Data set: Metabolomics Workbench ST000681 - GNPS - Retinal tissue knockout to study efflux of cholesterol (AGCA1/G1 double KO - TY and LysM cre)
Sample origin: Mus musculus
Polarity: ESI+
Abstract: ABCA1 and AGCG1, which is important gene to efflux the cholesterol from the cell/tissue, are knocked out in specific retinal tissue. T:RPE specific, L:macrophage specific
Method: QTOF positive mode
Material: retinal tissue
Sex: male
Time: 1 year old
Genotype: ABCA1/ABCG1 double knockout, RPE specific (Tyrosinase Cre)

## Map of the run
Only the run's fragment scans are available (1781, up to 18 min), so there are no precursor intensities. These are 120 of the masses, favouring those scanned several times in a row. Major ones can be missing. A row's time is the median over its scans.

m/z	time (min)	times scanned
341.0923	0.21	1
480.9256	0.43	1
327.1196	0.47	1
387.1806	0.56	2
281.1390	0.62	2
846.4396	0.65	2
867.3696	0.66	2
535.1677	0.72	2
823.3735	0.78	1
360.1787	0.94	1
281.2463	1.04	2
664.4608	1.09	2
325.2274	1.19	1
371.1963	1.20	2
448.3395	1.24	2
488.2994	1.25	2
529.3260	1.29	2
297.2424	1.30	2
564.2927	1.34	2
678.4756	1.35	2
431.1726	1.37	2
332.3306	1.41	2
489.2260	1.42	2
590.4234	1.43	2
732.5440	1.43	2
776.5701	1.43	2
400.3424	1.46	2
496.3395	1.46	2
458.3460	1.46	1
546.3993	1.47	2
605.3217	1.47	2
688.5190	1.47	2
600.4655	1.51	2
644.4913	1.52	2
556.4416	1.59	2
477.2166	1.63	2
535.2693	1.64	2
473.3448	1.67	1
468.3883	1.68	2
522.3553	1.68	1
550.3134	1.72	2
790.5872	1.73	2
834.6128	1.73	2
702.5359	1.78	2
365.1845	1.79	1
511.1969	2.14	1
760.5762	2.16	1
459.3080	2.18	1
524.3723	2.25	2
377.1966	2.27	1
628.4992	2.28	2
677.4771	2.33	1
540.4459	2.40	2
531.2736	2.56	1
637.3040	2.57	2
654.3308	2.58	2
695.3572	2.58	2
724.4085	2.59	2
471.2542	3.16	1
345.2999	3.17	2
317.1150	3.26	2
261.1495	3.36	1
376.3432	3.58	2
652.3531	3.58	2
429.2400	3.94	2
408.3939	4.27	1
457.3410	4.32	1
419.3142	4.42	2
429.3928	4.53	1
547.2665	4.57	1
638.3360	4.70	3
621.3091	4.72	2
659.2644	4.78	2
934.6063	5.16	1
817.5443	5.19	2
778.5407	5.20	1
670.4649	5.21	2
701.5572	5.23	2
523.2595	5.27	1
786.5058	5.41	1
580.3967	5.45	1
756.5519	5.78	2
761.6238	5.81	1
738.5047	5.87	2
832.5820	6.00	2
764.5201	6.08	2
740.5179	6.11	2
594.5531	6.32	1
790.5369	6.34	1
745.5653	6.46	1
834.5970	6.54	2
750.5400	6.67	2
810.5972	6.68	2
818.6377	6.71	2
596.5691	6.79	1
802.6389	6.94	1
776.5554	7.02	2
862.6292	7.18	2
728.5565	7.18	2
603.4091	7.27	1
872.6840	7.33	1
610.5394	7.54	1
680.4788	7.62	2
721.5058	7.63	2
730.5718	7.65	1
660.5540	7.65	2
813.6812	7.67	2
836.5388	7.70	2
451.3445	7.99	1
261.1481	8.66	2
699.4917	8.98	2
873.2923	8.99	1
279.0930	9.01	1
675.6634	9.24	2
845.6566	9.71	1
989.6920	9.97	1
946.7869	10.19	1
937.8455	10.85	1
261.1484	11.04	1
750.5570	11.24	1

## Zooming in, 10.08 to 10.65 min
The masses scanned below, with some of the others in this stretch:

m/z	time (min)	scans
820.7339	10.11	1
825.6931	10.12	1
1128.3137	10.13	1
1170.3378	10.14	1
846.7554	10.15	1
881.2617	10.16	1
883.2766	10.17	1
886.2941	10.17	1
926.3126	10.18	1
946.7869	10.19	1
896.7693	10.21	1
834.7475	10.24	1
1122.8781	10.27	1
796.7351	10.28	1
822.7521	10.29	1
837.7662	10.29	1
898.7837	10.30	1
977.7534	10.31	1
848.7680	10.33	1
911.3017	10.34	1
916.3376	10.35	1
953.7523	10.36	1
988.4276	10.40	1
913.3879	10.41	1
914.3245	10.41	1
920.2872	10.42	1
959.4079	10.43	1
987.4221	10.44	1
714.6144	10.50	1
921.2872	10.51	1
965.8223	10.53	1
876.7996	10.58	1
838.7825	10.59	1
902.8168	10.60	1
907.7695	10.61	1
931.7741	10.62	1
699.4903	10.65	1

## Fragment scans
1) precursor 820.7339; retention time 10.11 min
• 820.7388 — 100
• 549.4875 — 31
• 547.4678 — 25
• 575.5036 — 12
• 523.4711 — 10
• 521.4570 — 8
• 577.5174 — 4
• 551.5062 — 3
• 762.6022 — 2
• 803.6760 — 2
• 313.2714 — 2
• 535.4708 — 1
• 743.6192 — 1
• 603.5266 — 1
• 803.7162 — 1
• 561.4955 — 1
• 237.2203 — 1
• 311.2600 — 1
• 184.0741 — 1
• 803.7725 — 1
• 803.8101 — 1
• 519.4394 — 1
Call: Lipid: TG 48:2 (C51H94O6, [M+NH4]+). Sum composition; the individual chains are not resolved.
Peak assignments:
- 820.7388 C51H98NO6+ precursor
- 577.5174 C37H69O4+
- 575.5036 C37H67O4+
- 551.5062 C35H67O4+
- 549.4875 C35H65O4+
- 535.4708 C34H63O4+
- 523.4711 C33H63O4+
- 521.4570 C33H61O4+

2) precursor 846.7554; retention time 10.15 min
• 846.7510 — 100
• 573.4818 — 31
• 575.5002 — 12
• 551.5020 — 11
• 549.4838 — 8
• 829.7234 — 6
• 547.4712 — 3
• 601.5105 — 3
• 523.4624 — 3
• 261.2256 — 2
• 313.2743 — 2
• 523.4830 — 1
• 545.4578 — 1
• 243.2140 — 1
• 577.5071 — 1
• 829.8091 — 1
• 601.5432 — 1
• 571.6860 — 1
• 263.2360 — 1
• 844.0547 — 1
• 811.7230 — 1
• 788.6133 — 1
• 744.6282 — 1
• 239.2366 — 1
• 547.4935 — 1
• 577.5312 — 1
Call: [M+NH4]+ of TG 50:3, C53H96O6 (rule-based lipid annotation).
Peak assignments:
- 846.7510 C53H100NO6+ precursor
- 829.7234 C53H97O6+ (loss of NH3)
- 575.5002 C37H67O4+
- 551.5020 C35H67O4+
- 547.4712 C35H63O4+
- 313.2743 C19H37O3+

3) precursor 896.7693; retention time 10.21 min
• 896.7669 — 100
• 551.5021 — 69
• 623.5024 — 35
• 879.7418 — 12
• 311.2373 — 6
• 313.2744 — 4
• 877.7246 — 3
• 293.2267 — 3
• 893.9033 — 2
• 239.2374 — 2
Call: Lipid: TG 54:6 (C57H98O6, [M+NH4]+). Sum composition; the individual chains are not resolved.
Peak assignments:
- 896.7669 C57H102NO6+ precursor
- 879.7418 C57H99O6+ (loss of NH3)
- 623.5024 C41H67O4+
- 551.5021 C35H67O4+
- 313.2744 C19H37O3+
- 311.2373 C22H31O+
- 293.2267 C22H29+

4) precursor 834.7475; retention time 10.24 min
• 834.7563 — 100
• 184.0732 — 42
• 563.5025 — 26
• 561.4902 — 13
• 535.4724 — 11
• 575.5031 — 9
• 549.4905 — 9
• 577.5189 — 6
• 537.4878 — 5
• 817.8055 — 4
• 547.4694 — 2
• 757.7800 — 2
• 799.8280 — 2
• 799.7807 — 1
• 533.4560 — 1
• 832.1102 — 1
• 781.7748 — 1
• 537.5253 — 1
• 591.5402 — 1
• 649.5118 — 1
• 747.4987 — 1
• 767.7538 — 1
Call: Level 3: TG 49:2 | C52H96O6 | [M+NH4]+. Sum composition; the individual chains are not resolved.
Peak assignments:
- 834.7563 C52H100NO6+ precursor
- 577.5189 C37H69O4+
- 575.5031 C37H67O4+
- 563.5025 C36H67O4+
- 561.4902 C36H65O4+
- 549.4905 C35H65O4+
- 547.4694 C35H63O4+
- 537.4878 C34H65O4+
- 535.4724 C34H63O4+

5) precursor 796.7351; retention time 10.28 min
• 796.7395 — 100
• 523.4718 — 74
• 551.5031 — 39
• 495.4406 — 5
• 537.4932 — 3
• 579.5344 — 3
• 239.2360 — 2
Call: Lipid: TG 46:0 (C49H94O6, [M+NH4]+).
Peak assignments:
- 796.7395 C49H98NO6+ precursor
- 551.5031 C35H67O4+
- 523.4718 C33H63O4+
- 495.4406 C31H59O4+

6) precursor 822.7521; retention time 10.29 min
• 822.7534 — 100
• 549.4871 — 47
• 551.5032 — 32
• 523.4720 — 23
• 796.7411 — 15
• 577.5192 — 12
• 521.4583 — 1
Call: Composition C51H100NO6+; not identified further. Likely class: Glycerolipids.
Peak assignments:
- 822.7534 C51H100NO6+ precursor
- 796.7411 C49H98NO6+ (loss of C2H2)
- 577.5192 C37H69O4+
- 551.5032 C35H67O4+
- 549.4871 C35H65O4+
- 523.4720 C33H63O4+

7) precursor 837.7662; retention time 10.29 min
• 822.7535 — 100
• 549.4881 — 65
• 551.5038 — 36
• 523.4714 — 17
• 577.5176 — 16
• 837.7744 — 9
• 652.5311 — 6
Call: Ion formula probably C51H101N2O6+. Another ion of the same compound would help confirm this.
Peak assignments:
- 837.7744 C51H101N2O6+ precursor
- 551.5038 C35H67O4+
- 523.4714 C33H63O4+

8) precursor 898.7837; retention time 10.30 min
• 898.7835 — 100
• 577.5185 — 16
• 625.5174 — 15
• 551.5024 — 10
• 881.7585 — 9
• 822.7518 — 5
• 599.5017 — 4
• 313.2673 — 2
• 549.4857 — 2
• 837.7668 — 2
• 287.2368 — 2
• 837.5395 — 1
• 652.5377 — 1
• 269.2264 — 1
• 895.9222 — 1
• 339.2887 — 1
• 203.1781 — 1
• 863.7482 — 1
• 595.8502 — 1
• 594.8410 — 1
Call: Composition C57H104NO6+; not identified further.
Peak assignments:
- 898.7835 C57H104NO6+ precursor
- 881.7585 C57H101O6+ (loss of NH3)
- 863.7482 C57H99O5+ (loss of H2O + NH3)
- 837.7668 C56H101O4+ (loss of CH3NO2)
- 822.7518 C51H100NO6+ (loss of C6H4)
- 625.5174 C41H69O4+
- 599.5017 C39H67O4+
- 577.5185 C37H69O4+
- 551.5024 C35H67O4+
- 549.4857 C35H65O4+
- 339.2887 C21H39O3+
- 287.2368 C20H31O+
- 269.2264 C20H29+

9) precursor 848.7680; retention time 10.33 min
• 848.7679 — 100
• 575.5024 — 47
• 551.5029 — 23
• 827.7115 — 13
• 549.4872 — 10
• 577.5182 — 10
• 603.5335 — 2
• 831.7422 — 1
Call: [M+NH4]+ of TG 50:2, C53H98O6 (rule-based lipid annotation).
Peak assignments:
- 848.7679 C53H102NO6+ precursor
- 577.5182 C37H69O4+
- 575.5024 C37H67O4+
- 551.5029 C35H67O4+
- 549.4872 C35H65O4+

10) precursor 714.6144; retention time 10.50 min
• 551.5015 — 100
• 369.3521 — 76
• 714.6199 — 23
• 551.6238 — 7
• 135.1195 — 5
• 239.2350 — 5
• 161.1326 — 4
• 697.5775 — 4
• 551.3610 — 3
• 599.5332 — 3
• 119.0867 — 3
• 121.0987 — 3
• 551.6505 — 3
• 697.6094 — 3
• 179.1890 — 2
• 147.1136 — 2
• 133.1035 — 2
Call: Lipid: CE 22:6 (C49H76O2, [M+NH4]+).
Peak assignments:
- 714.6199 C49H80NO2+ precursor
- 369.3521 C27H45+
- 161.1326 C12H17+

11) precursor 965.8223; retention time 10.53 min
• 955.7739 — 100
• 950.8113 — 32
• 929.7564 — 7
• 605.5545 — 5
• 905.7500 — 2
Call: Ion formula probably C61H109N2O6+. Another ion of the same compound would help confirm this. Some main peaks are unassigned, so the spectrum may be mixed.

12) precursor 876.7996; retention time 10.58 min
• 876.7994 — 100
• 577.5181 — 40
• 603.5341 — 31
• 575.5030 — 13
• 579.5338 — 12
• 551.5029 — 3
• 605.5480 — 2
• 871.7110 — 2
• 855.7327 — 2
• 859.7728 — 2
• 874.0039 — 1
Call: Lipid: TG 52:2 (C55H102O6, [M+NH4]+).
Peak assignments:
- 876.7994 C55H106NO6+ precursor
- 859.7728 C55H103O6+ (loss of NH3)
- 605.5480 C39H73O4+
- 603.5341 C39H71O4+
- 579.5338 C37H71O4+
- 577.5181 C37H69O4+
- 575.5030 C37H67O4+
- 551.5029 C35H67O4+

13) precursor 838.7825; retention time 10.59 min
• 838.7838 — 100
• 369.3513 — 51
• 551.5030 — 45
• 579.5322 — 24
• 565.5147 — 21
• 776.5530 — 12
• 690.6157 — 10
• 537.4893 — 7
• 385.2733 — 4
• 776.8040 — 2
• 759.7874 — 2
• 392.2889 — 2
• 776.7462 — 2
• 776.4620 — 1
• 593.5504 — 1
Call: [M+NH4]+ of TG 49:0, C52H100O6 (rule-based lipid annotation). Sum composition; the individual chains are not resolved.
Peak assignments:
- 838.7838 C52H104NO6+ precursor
- 579.5322 C37H71O4+
- 551.5030 C35H67O4+
- 537.4893 C34H65O4+
- 369.3513 C27H45+

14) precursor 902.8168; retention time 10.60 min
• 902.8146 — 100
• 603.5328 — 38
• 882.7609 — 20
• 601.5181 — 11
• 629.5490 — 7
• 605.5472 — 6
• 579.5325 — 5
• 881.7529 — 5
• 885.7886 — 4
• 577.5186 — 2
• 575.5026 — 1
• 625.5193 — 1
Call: triacylglycerol; TG 54:3; C57H104O6; [M+NH4]+.
Peak assignments:
- 902.8146 C57H108NO6+ precursor
- 885.7886 C57H105O6+ (loss of NH3)
- 629.5490 C41H73O4+
- 605.5472 C39H73O4+
- 603.5328 C39H71O4+
- 601.5181 C39H69O4+
- 579.5325 C37H71O4+
- 577.5186 C37H69O4+

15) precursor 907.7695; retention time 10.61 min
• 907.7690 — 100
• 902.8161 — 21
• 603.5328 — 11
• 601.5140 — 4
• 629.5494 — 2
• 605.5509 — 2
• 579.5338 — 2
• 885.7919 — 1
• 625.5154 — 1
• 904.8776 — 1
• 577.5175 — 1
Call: Appears at about the same time as scan 14, and together they fit one molecule, C57H104O6, as [M+NH4]+ there and [M+Na]+ here. That would make the ion C57H104NaO6+.

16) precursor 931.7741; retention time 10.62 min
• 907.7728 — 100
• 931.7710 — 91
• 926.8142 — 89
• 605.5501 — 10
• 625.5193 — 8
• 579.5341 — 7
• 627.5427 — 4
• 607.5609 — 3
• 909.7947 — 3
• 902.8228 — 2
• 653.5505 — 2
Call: Composition C59H104NaO6+; not identified further. Another ion of the same compound would help confirm this.

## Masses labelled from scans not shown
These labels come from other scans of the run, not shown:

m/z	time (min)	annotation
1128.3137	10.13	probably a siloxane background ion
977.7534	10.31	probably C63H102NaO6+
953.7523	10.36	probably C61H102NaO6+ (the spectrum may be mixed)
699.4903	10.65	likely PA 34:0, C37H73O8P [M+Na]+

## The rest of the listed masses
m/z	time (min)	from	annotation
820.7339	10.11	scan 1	TG 48:2, C51H94O6 [M+NH4]+
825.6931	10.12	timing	probably [M+Na]+ of the molecule that gives 820.7339 (TG 48:2)
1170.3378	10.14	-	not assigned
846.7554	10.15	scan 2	TG 50:3, C53H96O6 [M+NH4]+
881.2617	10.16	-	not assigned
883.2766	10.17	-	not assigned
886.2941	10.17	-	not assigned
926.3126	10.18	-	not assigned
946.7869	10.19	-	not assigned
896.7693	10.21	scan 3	TG 54:6, C57H98O6 [M+NH4]+
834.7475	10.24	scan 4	TG 49:2, C52H96O6 [M+NH4]+
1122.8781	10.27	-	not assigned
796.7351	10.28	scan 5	TG 46:0, C49H94O6 [M+NH4]+
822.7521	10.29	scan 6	C51H100NO6+
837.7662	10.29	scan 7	tentatively C51H101N2O6+
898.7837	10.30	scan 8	C57H104NO6+
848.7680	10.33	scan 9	TG 50:2, C53H98O6 [M+NH4]+
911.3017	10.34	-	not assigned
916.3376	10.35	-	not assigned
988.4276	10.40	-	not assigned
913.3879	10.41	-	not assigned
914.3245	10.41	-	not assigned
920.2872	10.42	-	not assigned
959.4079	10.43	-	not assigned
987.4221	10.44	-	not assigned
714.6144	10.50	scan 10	CE 22:6, C49H76O2 [M+NH4]+
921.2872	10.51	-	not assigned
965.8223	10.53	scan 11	tentatively C61H109N2O6+ (the spectrum may be mixed)
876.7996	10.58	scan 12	TG 52:2, C55H102O6 [M+NH4]+
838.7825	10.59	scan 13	TG 49:0, C52H100O6 [M+NH4]+
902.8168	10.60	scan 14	TG 54:3, C57H104O6 [M+NH4]+
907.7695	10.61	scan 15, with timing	probably [M+Na]+ of the molecule that gives 902.8168 (TG 54:3)
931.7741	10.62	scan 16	probably C59H104NaO6+

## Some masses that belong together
- At 10.11 min, 2 masses probably come from one molecule, TG 48:2 (C51H94O6): 820.7339 [M+NH4]+ and 825.6931 [M+Na]+.
- At 10.60 min, 2 masses probably come from one molecule, TG 54:3 (C57H104O6): 902.8168 [M+NH4]+ and 907.7695 [M+Na]+.